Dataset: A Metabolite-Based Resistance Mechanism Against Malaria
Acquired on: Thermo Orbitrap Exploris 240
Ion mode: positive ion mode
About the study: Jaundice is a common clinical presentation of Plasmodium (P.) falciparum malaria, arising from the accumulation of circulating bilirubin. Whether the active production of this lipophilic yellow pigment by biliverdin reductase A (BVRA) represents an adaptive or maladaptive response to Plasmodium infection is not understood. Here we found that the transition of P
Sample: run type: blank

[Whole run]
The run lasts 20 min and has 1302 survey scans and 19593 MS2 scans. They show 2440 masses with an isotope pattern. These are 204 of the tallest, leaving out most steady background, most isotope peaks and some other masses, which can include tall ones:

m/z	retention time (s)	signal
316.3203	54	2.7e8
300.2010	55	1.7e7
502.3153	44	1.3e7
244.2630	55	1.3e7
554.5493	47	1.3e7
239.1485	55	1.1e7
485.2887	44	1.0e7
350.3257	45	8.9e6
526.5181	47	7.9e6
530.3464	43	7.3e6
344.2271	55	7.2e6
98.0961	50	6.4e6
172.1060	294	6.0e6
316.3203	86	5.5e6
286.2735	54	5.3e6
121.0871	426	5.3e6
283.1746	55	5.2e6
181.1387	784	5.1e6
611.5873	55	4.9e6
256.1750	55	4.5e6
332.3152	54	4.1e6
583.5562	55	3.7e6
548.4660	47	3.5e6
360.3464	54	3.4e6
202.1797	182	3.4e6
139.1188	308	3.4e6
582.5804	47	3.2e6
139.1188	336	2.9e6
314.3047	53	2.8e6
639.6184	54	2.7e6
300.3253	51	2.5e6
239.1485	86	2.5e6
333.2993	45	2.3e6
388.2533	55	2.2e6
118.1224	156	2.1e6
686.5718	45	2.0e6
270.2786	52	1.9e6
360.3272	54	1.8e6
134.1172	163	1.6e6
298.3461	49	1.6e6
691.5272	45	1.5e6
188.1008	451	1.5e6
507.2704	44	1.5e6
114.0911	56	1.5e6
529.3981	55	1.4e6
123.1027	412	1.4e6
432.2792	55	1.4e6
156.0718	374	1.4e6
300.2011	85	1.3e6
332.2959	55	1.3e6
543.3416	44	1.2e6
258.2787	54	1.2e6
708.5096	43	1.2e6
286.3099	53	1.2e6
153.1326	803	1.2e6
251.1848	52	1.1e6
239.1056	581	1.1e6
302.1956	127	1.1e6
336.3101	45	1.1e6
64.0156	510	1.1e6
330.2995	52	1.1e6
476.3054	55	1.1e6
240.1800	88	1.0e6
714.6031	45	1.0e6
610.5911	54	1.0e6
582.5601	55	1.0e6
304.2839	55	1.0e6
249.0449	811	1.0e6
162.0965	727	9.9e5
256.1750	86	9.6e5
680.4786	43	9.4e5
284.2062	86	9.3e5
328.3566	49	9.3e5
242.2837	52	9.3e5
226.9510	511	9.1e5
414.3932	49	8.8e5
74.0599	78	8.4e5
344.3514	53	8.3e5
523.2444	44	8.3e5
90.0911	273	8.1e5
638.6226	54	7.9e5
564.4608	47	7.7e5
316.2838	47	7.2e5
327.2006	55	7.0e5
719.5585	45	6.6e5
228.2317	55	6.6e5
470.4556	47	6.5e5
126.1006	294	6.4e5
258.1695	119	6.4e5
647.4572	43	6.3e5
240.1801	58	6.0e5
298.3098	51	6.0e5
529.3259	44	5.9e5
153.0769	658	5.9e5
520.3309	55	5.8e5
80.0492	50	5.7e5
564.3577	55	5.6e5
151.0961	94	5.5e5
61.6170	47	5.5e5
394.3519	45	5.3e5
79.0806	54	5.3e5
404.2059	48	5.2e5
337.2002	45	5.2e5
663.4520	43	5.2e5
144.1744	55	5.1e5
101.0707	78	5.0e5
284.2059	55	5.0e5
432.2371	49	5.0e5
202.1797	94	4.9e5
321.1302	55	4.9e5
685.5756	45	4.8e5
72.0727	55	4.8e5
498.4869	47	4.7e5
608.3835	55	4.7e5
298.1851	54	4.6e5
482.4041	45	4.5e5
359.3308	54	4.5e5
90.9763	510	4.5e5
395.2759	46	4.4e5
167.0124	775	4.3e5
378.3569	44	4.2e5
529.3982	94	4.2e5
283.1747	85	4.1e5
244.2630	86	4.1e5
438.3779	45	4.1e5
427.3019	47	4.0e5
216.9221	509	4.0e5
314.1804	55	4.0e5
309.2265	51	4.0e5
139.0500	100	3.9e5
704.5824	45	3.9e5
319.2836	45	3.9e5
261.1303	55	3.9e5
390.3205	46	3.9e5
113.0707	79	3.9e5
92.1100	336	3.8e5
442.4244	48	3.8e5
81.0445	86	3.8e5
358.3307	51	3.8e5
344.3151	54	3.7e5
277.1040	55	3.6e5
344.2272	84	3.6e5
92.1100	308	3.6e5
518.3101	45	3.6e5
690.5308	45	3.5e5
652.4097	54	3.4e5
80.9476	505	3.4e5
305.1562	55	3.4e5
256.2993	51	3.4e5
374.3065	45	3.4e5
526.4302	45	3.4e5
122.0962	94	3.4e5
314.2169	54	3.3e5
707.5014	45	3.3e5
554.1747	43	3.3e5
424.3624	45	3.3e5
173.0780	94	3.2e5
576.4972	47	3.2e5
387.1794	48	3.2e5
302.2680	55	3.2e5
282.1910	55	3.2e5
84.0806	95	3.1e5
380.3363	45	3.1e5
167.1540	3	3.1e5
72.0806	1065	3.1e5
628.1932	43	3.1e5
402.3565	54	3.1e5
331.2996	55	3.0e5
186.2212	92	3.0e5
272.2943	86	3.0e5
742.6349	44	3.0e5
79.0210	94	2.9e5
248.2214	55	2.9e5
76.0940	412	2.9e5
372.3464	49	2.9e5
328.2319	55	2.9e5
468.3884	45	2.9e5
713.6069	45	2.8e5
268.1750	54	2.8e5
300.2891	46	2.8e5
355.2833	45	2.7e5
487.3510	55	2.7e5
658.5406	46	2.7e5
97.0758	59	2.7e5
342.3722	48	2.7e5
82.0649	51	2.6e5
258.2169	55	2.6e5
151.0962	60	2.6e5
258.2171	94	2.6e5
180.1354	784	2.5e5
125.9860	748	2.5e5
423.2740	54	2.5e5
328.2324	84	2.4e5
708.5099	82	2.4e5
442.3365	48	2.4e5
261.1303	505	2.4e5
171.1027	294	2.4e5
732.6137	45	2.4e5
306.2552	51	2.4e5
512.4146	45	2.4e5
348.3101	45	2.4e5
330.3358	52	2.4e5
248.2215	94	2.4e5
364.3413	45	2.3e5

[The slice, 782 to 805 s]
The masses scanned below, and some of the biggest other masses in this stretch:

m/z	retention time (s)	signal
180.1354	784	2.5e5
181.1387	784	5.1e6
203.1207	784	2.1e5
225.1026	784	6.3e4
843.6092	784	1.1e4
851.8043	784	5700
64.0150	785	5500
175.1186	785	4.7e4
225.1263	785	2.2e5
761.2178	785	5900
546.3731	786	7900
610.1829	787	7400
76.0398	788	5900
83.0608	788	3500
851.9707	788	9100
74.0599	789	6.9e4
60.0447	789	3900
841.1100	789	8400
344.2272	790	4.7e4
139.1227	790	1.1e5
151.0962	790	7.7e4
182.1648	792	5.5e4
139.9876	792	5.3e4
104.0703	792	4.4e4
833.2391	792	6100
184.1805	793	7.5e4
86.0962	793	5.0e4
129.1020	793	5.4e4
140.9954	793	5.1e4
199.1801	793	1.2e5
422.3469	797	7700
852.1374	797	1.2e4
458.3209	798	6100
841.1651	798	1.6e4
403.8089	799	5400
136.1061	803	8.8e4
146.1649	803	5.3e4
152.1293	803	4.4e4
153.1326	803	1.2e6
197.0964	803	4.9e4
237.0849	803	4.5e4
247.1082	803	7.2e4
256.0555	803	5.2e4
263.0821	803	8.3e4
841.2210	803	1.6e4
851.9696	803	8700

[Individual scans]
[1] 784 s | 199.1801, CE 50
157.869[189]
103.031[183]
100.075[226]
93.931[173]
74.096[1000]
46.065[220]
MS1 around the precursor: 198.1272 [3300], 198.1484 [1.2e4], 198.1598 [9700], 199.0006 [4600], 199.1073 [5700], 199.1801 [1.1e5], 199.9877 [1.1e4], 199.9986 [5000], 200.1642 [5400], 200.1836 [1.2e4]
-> Best ion formula, uncertain: C11H23N2O+.
Fragment ions: 100.075 C5H10NO+ (C6H13N lost); 74.096 C4H12N+; 46.065 C2H8N+
Chance of each structure for C11H22N2O [M+H]+: 0.22 3-cyclohexyl-1,1-diethylurea, CCN(CC)C(=O)NC1CCCCC1; 0.78 something else

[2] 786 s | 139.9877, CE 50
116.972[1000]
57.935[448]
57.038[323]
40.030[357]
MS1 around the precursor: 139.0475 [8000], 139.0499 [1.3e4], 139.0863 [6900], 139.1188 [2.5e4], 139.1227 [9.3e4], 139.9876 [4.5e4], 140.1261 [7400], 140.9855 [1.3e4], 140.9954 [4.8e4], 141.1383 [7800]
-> Reads as inorganic or metal-containing ion. A better scan would help confirm this.

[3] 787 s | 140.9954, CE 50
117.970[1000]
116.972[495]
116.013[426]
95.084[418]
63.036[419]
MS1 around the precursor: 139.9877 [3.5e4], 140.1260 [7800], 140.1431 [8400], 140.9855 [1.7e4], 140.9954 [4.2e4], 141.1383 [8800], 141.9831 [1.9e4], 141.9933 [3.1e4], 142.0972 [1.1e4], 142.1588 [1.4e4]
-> Reads as inorganic or metal-containing ion. A better scan would help confirm this.

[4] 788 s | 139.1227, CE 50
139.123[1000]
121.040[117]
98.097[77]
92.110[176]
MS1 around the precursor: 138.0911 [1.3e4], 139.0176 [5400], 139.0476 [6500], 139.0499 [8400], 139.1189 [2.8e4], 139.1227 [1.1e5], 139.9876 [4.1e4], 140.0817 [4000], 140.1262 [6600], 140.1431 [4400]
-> Best ion formula, uncertain: C8H15N2+.

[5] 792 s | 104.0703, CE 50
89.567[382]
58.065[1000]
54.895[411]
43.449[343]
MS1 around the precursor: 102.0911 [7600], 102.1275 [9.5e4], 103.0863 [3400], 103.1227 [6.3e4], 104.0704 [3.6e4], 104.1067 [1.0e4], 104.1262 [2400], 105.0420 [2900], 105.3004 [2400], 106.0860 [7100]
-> Ion formula C4H10NO2+; adduct and structure open.

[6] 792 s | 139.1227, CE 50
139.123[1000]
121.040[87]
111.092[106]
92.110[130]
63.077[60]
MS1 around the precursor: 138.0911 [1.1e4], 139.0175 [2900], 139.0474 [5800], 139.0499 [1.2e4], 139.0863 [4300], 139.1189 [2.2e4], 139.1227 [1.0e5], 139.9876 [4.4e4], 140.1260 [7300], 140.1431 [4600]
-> Ion formula C8H15N2+; adduct and structure open. A better scan would help confirm this.

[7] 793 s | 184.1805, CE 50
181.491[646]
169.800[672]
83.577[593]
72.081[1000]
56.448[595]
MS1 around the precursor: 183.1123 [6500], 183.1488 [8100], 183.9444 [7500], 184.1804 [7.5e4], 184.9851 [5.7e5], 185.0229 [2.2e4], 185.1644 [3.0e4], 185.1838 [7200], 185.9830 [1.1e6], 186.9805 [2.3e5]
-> Ion formula C10H22N3+; adduct and structure open. A better scan would help confirm this. Much of the strong signal is not assigned to this ion.

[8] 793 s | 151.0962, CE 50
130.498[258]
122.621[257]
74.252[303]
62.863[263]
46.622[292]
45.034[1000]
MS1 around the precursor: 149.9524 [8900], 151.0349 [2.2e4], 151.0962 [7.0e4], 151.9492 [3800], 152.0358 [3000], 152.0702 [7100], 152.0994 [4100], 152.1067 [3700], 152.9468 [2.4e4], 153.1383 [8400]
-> Ion formula C6H15O4+; adduct and structure open. A better scan would help confirm this. Much of the strong signal is not assigned to this ion.

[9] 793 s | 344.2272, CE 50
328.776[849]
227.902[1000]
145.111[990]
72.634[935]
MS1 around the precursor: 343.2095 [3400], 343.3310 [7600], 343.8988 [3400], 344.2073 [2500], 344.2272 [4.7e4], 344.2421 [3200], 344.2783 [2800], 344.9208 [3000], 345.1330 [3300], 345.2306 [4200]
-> Best ion formula, uncertain: C14H34NO8+. A better scan would help confirm this. Much of the strong signal is not assigned to this ion.

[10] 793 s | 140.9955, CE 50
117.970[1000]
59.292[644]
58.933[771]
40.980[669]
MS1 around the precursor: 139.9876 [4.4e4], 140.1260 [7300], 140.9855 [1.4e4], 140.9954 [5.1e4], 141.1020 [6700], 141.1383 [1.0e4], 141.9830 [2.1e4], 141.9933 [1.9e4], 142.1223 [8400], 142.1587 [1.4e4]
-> Reads as inorganic or metal-containing ion. A better scan would help confirm this.

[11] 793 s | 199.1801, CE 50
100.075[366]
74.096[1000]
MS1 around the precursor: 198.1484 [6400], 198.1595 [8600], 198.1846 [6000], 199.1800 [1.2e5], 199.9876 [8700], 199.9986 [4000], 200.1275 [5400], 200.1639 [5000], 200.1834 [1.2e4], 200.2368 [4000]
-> Likely formula C11H22N2O ([M+H]+, ion C11H23N2O+).
Fragment ions: 100.075 C5H10NO+ (C6H13N lost); 74.096 C4H12N+
Chance of each structure for C11H22N2O [M+H]+: 0.22 3-cyclohexyl-1,1-diethylurea, CCN(CC)C(=O)NC1CCCCC1; 0.78 something else

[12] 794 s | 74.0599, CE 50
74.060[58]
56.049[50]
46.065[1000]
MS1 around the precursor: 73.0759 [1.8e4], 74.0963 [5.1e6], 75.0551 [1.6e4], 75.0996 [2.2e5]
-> [M+H]+ of C3H7NO; best candidate, uncertain: Dimethylformamide, CN(C)C=O. The spectrum may be mixed.
Fragment ions: 74.060 C3H8NO+ (precursor); 56.049 C3H6N+ (H2O lost); 46.065 C2H8N+ (CO lost)
Chance of each structure for C3H7NO [M+H]+: 0.53 Dimethylformamide, CN(C)C=O; 0.13 N-Methylacetamide, CNC(C)=O; 0.04 Aminoacetone, CC(=O)CN; 0.03 Propanamide, CCC(N)=O; 0.27 something else

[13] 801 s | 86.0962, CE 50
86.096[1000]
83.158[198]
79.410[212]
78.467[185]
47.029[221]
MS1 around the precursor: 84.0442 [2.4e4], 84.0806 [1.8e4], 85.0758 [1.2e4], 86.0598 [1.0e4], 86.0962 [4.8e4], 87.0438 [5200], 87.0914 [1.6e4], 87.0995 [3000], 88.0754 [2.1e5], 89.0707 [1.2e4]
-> Ion formula C5H12N+; adduct and structure open. A better scan would help confirm this.

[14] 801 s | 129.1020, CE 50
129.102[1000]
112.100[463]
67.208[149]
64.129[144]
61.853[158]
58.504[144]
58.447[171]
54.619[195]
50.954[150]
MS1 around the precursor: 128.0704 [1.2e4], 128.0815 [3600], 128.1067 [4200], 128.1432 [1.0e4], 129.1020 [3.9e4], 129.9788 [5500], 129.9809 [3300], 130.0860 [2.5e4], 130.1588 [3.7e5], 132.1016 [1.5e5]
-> Ion formula C6H13N2O+; adduct and structure open. A better scan would help confirm this.

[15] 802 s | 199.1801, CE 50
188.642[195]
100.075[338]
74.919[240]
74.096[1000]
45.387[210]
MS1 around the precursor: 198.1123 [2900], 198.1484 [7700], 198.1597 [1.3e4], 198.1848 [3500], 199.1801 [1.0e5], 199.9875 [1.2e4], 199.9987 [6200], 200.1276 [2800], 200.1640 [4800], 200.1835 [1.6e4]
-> Likely formula C11H22N2O ([M+H]+, ion C11H23N2O+).
Fragment ions: 100.075 C5H10NO+ (C6H13N lost); 74.096 C4H12N+
Chance of each structure for C11H22N2O [M+H]+: 0.29 3-cyclohexyl-1,1-diethylurea, CCN(CC)C(=O)NC1CCCCC1; 0.71 something else

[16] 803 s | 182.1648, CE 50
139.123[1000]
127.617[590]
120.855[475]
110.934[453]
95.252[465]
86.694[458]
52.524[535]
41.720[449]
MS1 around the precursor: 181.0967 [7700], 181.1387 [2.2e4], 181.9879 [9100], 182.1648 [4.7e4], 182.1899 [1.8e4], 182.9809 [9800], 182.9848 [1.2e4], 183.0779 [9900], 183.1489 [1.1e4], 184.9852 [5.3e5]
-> Ion formula C10H20N3+; adduct and structure open. A better scan would help confirm this. Much of the strong signal is not assigned to this ion.

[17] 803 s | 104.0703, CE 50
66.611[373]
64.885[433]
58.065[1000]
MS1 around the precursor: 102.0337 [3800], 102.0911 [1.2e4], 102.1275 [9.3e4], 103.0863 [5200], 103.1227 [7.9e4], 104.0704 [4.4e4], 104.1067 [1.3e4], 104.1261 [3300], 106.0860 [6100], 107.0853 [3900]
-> Likely formula C4H9NO2 ([M+H]+, ion C4H10NO2+). A better scan would help confirm this.
Fragment ions: 58.065 C3H8N+ (CH2O2 lost)

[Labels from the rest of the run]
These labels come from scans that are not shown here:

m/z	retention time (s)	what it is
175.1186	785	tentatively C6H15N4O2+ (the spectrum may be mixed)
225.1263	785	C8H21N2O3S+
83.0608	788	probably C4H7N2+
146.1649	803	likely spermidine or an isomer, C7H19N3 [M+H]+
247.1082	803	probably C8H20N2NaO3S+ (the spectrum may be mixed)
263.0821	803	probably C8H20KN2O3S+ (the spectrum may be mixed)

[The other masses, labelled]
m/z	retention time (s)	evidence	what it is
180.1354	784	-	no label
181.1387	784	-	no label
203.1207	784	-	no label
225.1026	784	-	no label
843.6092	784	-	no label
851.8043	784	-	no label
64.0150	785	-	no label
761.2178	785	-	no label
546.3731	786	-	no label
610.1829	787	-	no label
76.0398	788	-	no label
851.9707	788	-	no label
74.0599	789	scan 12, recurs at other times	tentatively Dimethylformamide, C3H7NO [M+H]+ (the spectrum may be mixed), usually a lab contaminant (perhaps background, or a peak's tail)
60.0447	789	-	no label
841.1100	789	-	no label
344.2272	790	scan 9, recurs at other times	tentatively C14H34NO8+ (the spectrum may be mixed) (perhaps background, or a peak's tail)
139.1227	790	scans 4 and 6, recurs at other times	tentatively C8H15N2+ (perhaps background, or a peak's tail)
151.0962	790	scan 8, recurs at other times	probably C6H15O4+ (the spectrum may be mixed) (perhaps background, or a peak's tail)
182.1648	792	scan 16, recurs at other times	probably C10H20N3+ (the spectrum may be mixed) (perhaps background, or a peak's tail)
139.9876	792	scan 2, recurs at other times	probably an inorganic or metal-containing ion (perhaps background, or a peak's tail)
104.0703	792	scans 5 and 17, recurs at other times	probably C4H9NO2 [M+H]+ (perhaps background, or a peak's tail)
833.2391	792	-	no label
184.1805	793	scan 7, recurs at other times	probably C10H22N3+ (the spectrum may be mixed) (perhaps background, or a peak's tail)
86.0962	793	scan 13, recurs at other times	probably C5H12N+ (perhaps background, or a peak's tail)
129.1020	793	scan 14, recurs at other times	probably C6H13N2O+ (perhaps background, or a peak's tail)
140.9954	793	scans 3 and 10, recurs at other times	probably an inorganic or metal-containing ion (perhaps background, or a peak's tail)
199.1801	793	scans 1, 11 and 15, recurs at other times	probably C11H22N2O [M+H]+ (perhaps background, or a peak's tail)
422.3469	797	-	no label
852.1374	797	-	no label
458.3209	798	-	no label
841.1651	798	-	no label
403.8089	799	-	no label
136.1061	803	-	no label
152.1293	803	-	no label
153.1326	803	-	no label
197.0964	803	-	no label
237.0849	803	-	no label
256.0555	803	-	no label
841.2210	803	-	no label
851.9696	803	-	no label